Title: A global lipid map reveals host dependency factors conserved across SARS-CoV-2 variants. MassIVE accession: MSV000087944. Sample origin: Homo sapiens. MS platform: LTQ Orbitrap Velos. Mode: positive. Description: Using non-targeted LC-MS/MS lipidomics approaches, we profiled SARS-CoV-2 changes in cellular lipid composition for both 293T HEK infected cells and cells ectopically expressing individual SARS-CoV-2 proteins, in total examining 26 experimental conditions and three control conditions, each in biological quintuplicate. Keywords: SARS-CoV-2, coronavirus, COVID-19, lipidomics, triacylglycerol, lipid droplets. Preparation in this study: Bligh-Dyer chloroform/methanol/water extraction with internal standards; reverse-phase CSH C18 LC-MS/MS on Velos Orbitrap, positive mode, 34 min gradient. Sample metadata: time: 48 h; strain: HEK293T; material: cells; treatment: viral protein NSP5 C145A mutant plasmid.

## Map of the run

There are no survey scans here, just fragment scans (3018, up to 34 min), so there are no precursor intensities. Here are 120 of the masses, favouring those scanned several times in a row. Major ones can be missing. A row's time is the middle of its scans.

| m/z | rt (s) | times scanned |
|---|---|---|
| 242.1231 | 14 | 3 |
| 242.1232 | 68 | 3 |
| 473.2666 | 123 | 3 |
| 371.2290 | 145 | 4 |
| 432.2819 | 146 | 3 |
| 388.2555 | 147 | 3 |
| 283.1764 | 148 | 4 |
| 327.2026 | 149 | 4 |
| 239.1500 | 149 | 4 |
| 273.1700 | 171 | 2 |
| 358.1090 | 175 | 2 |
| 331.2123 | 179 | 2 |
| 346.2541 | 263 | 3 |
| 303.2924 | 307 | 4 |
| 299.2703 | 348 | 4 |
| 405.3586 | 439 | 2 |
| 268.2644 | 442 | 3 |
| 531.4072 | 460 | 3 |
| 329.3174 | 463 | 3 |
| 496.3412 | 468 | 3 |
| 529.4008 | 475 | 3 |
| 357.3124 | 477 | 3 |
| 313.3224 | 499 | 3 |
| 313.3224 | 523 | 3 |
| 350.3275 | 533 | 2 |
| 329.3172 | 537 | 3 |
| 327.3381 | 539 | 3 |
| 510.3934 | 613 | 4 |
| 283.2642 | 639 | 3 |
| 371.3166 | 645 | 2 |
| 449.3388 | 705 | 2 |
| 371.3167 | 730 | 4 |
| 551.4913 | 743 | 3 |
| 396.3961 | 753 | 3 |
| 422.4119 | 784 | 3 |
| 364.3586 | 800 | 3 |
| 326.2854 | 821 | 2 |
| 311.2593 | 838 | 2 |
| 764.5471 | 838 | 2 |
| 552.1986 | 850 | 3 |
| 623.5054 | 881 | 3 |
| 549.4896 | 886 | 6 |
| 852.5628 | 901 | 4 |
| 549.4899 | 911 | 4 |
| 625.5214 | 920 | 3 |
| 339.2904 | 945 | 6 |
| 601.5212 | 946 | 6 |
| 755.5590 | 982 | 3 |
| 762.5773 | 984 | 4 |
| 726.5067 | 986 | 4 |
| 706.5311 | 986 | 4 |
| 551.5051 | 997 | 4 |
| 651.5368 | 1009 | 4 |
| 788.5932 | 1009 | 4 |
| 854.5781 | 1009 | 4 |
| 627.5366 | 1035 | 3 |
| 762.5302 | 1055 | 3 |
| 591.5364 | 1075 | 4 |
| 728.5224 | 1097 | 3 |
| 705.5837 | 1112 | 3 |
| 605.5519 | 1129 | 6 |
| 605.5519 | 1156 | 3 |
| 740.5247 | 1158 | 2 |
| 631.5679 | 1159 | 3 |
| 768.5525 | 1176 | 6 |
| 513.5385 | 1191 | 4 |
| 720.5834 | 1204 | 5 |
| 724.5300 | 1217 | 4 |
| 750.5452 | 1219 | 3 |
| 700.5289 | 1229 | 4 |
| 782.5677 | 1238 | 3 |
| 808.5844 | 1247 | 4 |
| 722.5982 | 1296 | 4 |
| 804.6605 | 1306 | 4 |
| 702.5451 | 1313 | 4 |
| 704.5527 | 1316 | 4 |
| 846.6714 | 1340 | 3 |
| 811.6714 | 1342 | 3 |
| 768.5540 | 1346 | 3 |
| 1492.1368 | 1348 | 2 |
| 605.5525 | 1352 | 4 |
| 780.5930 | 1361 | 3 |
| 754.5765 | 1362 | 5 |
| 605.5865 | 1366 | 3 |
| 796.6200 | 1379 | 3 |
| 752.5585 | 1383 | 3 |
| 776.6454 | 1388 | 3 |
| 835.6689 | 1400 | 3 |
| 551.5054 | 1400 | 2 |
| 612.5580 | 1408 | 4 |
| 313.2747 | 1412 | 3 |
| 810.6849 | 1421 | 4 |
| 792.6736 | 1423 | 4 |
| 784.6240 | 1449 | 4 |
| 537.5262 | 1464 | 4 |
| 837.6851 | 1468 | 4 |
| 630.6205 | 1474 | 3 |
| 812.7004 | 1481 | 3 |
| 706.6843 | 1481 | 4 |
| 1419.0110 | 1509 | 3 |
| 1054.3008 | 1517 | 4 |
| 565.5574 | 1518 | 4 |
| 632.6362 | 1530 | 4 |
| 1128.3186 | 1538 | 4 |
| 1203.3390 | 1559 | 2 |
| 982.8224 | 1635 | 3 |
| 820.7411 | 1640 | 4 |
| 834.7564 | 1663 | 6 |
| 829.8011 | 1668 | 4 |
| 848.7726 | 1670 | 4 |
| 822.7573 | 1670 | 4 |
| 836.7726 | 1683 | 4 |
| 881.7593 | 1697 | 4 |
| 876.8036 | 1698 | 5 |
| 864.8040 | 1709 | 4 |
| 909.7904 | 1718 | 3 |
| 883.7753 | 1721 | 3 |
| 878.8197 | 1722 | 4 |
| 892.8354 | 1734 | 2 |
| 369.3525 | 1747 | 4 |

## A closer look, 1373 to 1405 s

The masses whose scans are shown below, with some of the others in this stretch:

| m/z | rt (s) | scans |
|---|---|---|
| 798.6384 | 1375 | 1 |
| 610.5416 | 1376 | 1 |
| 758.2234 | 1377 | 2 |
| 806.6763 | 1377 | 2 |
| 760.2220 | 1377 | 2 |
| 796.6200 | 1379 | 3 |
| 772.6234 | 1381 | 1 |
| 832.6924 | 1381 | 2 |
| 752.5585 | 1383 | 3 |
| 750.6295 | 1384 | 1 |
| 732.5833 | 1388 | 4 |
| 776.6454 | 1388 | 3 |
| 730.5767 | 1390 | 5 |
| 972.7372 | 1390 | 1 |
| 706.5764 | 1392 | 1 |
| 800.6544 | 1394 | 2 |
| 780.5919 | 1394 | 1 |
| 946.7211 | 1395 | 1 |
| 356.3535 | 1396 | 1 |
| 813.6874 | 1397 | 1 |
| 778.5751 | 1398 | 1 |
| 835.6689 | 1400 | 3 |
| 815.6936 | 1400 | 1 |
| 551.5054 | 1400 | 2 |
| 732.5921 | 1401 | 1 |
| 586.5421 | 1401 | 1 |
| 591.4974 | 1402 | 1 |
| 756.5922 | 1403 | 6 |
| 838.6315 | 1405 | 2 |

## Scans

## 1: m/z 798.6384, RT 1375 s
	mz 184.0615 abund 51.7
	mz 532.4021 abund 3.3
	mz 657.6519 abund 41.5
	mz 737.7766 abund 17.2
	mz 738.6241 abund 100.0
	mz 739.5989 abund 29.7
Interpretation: The ion is C46H89NO7P+. A better scan would help confirm this.

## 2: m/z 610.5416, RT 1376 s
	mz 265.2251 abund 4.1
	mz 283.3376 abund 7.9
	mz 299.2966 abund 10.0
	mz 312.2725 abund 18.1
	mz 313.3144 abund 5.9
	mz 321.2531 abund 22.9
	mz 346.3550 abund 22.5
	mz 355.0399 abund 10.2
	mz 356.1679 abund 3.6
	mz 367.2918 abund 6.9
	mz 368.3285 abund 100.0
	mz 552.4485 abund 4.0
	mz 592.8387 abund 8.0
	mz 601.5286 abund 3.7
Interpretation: The ion is C37H72NO5+. A better scan would help confirm this.

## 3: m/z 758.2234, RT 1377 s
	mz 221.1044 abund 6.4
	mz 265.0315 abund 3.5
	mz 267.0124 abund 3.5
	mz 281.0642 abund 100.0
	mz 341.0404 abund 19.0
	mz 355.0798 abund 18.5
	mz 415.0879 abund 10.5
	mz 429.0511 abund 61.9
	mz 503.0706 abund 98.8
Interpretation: Likely siloxane background ion. A better scan would help confirm this. Estimated probability 0.93.

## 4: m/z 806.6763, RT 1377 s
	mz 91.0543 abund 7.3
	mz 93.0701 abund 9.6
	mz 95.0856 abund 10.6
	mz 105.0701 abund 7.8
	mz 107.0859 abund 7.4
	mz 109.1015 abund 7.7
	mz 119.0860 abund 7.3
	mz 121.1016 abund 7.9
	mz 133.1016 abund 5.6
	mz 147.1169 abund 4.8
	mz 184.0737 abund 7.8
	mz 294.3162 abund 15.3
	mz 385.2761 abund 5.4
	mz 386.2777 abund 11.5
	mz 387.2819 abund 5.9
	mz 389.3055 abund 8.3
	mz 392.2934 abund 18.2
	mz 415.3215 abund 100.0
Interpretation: Small ions: 133.1016 C10H13+, 121.1016 C9H13+, 119.0860 C9H11+, 109.1015 C8H13+, 107.0859 C8H11+, 105.0701 C8H9+, 95.0856 C7H11+, 93.0701 C7H9+, 91.0543 C7H7+. Formula: undetermined. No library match.

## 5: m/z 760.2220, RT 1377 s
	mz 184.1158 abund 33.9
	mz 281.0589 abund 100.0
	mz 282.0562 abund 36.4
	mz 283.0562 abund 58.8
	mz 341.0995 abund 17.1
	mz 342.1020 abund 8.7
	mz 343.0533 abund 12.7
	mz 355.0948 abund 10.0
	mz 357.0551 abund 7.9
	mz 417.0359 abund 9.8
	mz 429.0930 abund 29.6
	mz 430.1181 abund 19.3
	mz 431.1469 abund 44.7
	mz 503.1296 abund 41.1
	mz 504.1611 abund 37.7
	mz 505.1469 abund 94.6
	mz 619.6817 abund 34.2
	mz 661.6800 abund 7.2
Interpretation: Likely siloxane background ion. A better scan would help confirm this. Estimated probability 0.93.

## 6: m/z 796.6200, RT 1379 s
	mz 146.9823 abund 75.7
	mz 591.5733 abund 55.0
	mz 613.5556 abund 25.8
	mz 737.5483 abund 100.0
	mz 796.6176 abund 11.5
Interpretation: Tentative composition C44H88NNaO7P+. Estimated probability 0.80. Likely class: Glycerophospholipids.
Peaks:
m/z 796.6176 C44H88NNaO7P+ (precursor)
m/z 737.5483 C41H79NaO7P+ (C3H9N lost)
m/z 613.5556 C39H74NaO3+
m/z 591.5733 C39H75O3+
m/z 146.9823 C2H5NaO4P+

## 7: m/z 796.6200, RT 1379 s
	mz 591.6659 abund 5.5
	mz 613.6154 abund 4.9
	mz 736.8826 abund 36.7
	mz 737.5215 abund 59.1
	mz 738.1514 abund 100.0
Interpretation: Tentative composition C44H88NNaO7P+. A better scan would help confirm this. Much of the strong signal is not assigned to this ion.

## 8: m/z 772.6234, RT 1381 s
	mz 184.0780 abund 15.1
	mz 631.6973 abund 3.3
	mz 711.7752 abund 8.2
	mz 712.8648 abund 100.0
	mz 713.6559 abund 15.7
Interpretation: Tentative composition C44H87NO7P+. Much of the strong signal is not assigned to this ion.

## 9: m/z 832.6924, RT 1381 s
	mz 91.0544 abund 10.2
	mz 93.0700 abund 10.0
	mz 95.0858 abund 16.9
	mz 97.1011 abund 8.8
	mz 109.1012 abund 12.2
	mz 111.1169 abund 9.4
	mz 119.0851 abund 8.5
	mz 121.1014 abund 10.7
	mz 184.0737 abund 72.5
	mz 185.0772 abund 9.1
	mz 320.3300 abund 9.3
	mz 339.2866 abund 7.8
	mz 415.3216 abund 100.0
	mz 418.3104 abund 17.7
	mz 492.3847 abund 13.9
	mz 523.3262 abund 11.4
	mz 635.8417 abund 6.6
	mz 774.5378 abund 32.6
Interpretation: Small ions: 121.1014 C9H13+, 111.1169 C8H15+, 109.1012 C8H13+, 97.1011 C7H13+, 95.0858 C7H11+, 93.0700 C7H9+, 91.0544 C7H7+. Formula: undetermined. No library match.

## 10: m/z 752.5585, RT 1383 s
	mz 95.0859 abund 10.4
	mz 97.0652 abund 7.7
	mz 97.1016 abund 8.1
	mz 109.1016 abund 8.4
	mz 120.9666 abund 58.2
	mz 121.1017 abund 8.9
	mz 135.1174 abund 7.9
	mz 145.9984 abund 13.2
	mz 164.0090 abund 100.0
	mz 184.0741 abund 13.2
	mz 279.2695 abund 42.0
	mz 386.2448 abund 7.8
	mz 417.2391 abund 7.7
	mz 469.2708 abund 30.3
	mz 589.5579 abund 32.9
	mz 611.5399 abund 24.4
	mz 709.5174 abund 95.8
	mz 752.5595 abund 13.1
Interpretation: Tentative composition C41H80NNaO7P+. Estimated probability 0.89. Likely class: Glycerophospholipids. A better scan would help confirm this.
Peaks:
m/z 752.5595 C41H80NNaO7P+ (precursor)
m/z 709.5174 C39H75NaO7P+ (C2H5N lost)
m/z 611.5399 C39H72NaO3+
m/z 589.5579 C39H73O3+
m/z 469.2708 C23H43NaO6P+
m/z 417.2391 C19H39NaO6P+
m/z 386.2448 C18H38NNaO4P+
m/z 279.2695 C19H35O+
m/z 164.0090 C2H8NNaO4P+
m/z 145.9984 C2H6NNaO3P+
m/z 135.1174 C10H15+
m/z 121.1017 C9H13+
m/z 109.1016 C8H13+
m/z 97.1016 C7H13+
m/z 97.0652 C6H9O+
m/z 95.0859 C7H11+

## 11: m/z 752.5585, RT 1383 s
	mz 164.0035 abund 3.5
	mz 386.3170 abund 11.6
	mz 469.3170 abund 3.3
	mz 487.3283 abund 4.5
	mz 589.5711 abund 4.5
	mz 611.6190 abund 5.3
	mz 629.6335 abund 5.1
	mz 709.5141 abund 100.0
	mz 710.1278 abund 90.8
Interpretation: Tentative composition C41H80NNaO7P+. A better scan would help confirm this.

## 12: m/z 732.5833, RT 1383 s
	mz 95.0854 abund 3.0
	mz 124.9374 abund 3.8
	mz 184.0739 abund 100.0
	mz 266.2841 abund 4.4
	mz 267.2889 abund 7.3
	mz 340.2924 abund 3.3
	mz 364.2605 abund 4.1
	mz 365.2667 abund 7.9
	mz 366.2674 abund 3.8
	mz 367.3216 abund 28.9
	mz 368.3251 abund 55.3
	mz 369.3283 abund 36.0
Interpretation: Tentative composition C41H81NO7P+. The selected precursor is its M+2 isotope peak. Estimated probability 0.67.

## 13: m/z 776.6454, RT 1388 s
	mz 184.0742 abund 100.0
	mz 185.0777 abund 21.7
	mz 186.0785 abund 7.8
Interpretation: Probably PC O-36:1, C44H88NO7P, as [M+H]+. The selected precursor is its M+2 isotope peak. Estimated probability 0.77.

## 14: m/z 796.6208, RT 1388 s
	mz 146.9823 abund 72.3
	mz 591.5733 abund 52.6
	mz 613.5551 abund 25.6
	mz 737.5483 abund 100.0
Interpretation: Tentative composition C44H88NNaO7P+. Estimated probability 0.80. Likely class: Glycerophospholipids.
Peaks:
m/z 737.5483 C41H79NaO7P+ (C3H9N lost)
m/z 613.5551 C39H74NaO3+
m/z 591.5733 C39H75O3+
m/z 146.9823 C2H5NaO4P+

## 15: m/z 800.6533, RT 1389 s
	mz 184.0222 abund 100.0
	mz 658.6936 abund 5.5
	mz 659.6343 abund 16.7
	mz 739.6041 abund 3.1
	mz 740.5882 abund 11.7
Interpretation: Tentative composition C46H91NO7P+. A better scan would help confirm this.

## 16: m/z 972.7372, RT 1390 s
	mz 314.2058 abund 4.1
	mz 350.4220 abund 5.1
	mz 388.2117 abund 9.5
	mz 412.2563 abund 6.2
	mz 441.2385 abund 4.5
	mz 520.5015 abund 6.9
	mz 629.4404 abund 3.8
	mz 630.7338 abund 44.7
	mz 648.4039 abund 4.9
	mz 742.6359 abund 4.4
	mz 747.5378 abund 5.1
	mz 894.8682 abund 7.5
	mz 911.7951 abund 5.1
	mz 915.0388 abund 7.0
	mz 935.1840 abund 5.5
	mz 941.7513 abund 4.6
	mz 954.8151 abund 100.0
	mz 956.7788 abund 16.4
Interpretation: Tentative composition C54H102NO13+. A better scan would help confirm this.

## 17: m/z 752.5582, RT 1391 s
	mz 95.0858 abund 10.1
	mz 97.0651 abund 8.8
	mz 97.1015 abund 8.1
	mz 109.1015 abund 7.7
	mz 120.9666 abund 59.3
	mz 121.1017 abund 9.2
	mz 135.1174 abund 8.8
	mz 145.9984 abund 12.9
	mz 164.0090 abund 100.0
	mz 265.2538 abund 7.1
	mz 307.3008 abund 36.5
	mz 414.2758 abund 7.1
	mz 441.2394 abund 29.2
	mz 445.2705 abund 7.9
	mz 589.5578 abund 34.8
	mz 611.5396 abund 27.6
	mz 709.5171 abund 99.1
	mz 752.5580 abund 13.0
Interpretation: C41H80NNaO7P+; most likely C41H80NO7P as [M+Na]+. No structure assigned. Estimated probability 0.82. Likely class: Glycerophospholipids. A better scan would help confirm this.
Peaks:
m/z 752.5580 C41H80NNaO7P+ (precursor)
m/z 709.5171 C39H75NaO7P+ (C2H5N lost)
m/z 611.5396 C39H72NaO3+
m/z 589.5578 C39H73O3+
m/z 445.2705 C21H43NaO6P+
m/z 441.2394 C21H39NaO6P+
m/z 414.2758 C20H42NNaO4P+
m/z 307.3008 C21H39O+
m/z 265.2538 C18H33O+
m/z 164.0090 C2H8NNaO4P+
m/z 145.9984 C2H6NNaO3P+
m/z 135.1174 C10H15+
m/z 121.1017 C9H13+
m/z 109.1015 C8H13+
m/z 97.1015 C7H13+
m/z 97.0651 C6H9O+
m/z 95.0858 C7H11+

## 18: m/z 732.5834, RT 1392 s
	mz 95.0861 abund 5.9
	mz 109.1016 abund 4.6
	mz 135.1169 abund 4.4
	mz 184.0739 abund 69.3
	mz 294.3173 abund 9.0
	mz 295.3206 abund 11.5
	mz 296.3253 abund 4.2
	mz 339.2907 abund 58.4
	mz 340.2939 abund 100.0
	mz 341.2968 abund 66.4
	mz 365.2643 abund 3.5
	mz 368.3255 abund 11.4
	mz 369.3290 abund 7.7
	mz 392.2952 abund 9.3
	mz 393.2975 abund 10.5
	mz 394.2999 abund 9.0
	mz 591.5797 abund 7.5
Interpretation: Tentative composition C41H81NO7P+. The selected precursor is its M+2 isotope peak.

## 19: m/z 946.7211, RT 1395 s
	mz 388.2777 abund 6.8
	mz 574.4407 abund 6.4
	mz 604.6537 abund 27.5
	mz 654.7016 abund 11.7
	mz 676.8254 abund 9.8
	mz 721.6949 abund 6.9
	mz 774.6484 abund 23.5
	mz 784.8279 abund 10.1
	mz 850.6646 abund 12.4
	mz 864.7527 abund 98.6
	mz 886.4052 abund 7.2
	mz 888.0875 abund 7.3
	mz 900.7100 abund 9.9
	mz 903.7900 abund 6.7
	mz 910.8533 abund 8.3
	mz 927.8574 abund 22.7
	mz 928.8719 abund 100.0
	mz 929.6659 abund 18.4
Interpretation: Tentative composition C52H100NO13+. A better scan would help confirm this. Much of the strong signal is not assigned to this ion.

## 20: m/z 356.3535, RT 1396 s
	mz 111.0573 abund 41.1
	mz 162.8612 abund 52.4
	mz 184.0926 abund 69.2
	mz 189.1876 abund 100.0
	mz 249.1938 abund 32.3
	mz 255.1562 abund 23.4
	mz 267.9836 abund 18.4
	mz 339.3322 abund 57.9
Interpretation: The ion is C22H46NO2+.

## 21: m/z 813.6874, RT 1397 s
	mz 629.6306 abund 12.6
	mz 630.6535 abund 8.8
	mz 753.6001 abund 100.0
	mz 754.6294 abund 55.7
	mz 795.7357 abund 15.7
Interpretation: Tentative composition C47H94N2O6P+. A better scan would help confirm this.

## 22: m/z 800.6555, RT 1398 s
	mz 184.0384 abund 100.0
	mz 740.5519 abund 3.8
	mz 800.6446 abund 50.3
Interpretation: C46H91NO7P+; most likely C46H90NO7P as [M+H]+. No structure assigned. A better scan would help confirm this. Estimated probability 0.76.
Peaks:
m/z 184.0384 C4H11NO5P+

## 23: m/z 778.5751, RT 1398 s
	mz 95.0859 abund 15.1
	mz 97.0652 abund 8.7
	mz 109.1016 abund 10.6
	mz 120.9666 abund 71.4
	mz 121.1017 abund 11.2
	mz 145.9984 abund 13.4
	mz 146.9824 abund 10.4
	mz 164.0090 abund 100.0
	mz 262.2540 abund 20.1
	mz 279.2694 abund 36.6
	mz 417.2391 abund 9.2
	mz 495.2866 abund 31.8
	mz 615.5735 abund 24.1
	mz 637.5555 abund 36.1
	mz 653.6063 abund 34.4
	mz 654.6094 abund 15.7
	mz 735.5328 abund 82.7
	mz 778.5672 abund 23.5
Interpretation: Tentative composition C43H82NNaO7P+. Estimated probability 0.81. Likely class: Glycerophospholipids.
Peaks:
m/z 778.5672 C43H82NNaO7P+ (precursor)
m/z 735.5328 C41H77NaO7P+ (C2H5N lost)
m/z 615.5735 C41H75O3+
m/z 495.2866 C25H45NaO6P+
m/z 417.2391 C19H39NaO6P+
m/z 279.2694 C19H35O+
m/z 262.2540 C18H32N+
m/z 164.0090 C2H8NNaO4P+
m/z 146.9824 C2H5NaO4P+
m/z 145.9984 C2H6NNaO3P+
m/z 121.1017 C9H13+
m/z 109.1016 C8H13+
m/z 97.0652 C6H9O+
m/z 95.0859 C7H11+

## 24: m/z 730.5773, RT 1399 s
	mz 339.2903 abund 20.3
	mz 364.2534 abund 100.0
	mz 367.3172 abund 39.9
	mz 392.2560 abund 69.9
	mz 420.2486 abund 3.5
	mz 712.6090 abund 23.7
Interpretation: Tentative composition C41H81NO7P+. A better scan would help confirm this.

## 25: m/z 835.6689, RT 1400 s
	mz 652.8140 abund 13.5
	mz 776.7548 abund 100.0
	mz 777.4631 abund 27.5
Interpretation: The ion is C47H93N2NaO6P+. A better scan would help confirm this. Much of the strong signal is not assigned to this ion.

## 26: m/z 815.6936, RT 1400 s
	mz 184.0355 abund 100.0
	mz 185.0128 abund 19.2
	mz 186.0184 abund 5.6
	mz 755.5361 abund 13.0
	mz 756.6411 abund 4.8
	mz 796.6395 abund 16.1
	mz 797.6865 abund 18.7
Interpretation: Tentative composition C47H94N2O6P+. The selected precursor is its M+2 isotope peak.

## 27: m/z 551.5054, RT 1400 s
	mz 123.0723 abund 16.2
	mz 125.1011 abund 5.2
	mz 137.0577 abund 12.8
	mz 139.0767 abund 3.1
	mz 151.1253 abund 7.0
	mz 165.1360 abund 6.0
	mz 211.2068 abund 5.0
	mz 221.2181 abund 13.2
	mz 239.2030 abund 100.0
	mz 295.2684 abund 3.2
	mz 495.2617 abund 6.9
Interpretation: The ion is C35H67O4+. A better scan would help confirm this. Much of the strong signal is not assigned to this ion.

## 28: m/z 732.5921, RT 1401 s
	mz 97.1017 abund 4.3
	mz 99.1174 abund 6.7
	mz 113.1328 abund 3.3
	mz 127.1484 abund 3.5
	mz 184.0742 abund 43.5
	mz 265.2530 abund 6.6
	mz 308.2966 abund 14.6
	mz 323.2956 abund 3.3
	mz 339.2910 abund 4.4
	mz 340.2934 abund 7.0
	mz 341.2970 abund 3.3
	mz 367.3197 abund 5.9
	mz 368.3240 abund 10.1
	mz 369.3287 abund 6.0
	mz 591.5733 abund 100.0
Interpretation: Tentative composition C41H83NO7P+. Estimated probability 0.81.
Peaks:
m/z 591.5733 C39H75O3+
m/z 339.2910 C21H39O3+
m/z 308.2966 C20H38NO+
m/z 265.2530 C18H33O+
m/z 184.0742 C5H15NO4P+
m/z 99.1174 C7H15+
m/z 97.1017 C7H13+

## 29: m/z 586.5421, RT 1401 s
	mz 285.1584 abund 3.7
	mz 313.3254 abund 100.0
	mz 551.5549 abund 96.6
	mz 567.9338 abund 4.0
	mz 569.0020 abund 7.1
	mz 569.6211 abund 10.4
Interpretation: The ion is C35H72NO5+. A better scan would help confirm this. Much of the strong signal is not assigned to this ion.

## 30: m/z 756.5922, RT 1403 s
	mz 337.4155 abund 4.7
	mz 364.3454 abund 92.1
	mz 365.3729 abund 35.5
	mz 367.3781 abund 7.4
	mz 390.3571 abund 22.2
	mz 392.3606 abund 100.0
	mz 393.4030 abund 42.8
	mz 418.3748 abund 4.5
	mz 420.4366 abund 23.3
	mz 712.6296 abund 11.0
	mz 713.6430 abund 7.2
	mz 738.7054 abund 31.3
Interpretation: The ion is C43H83NO7P+. A better scan would help confirm this. Much of the strong signal is not assigned to this ion.

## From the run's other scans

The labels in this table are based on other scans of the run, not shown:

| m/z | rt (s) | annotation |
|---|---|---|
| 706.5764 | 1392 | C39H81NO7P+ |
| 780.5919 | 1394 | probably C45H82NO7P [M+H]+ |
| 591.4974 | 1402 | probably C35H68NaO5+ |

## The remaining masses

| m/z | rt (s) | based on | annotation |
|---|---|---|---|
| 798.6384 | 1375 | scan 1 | probably C46H89NO7P+ |
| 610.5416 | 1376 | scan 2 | probably C37H72NO5+ |
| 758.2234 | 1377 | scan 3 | probably a siloxane background ion |
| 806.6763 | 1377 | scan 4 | unlabelled |
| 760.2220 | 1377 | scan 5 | probably a siloxane background ion |
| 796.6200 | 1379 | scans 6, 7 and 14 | tentatively C44H88NNaO7P+ |
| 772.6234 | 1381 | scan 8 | tentatively C44H87NO7P+ (the spectrum may be mixed) |
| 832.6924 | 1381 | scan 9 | unlabelled |
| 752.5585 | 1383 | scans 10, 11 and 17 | probably C41H80NO7P [M+Na]+ |
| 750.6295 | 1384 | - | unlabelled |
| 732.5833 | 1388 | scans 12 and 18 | perhaps an isotope peak of C41H81NO7P+ |
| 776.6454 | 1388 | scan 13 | perhaps an isotope peak of C44H89NO7P+ |
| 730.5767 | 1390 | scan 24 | tentatively C41H81NO7P+ |
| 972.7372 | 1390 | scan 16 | tentatively C54H102NO13+ |
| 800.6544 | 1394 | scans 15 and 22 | probably C46H90NO7P [M+H]+ |
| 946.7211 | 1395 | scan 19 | tentatively C52H100NO13+ (the spectrum may be mixed) |
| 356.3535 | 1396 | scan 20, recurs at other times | probably C22H46NO2+ (perhaps background, or a peak's tail) |
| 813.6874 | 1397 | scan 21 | tentatively C47H94N2O6P+ |
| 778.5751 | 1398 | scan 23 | tentatively C43H82NNaO7P+ |
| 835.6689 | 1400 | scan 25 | probably C47H93N2NaO6P+ (the spectrum may be mixed) |
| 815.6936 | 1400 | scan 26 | perhaps an isotope peak of C47H94N2O6P+ |
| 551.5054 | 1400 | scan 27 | probably C35H67O4+ (the spectrum may be mixed) |
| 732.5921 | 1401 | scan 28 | tentatively C41H83NO7P+ |
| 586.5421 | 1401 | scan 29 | probably C35H72NO5+ (the spectrum may be mixed) |
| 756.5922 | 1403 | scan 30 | probably C43H83NO7P+ (the spectrum may be mixed) |
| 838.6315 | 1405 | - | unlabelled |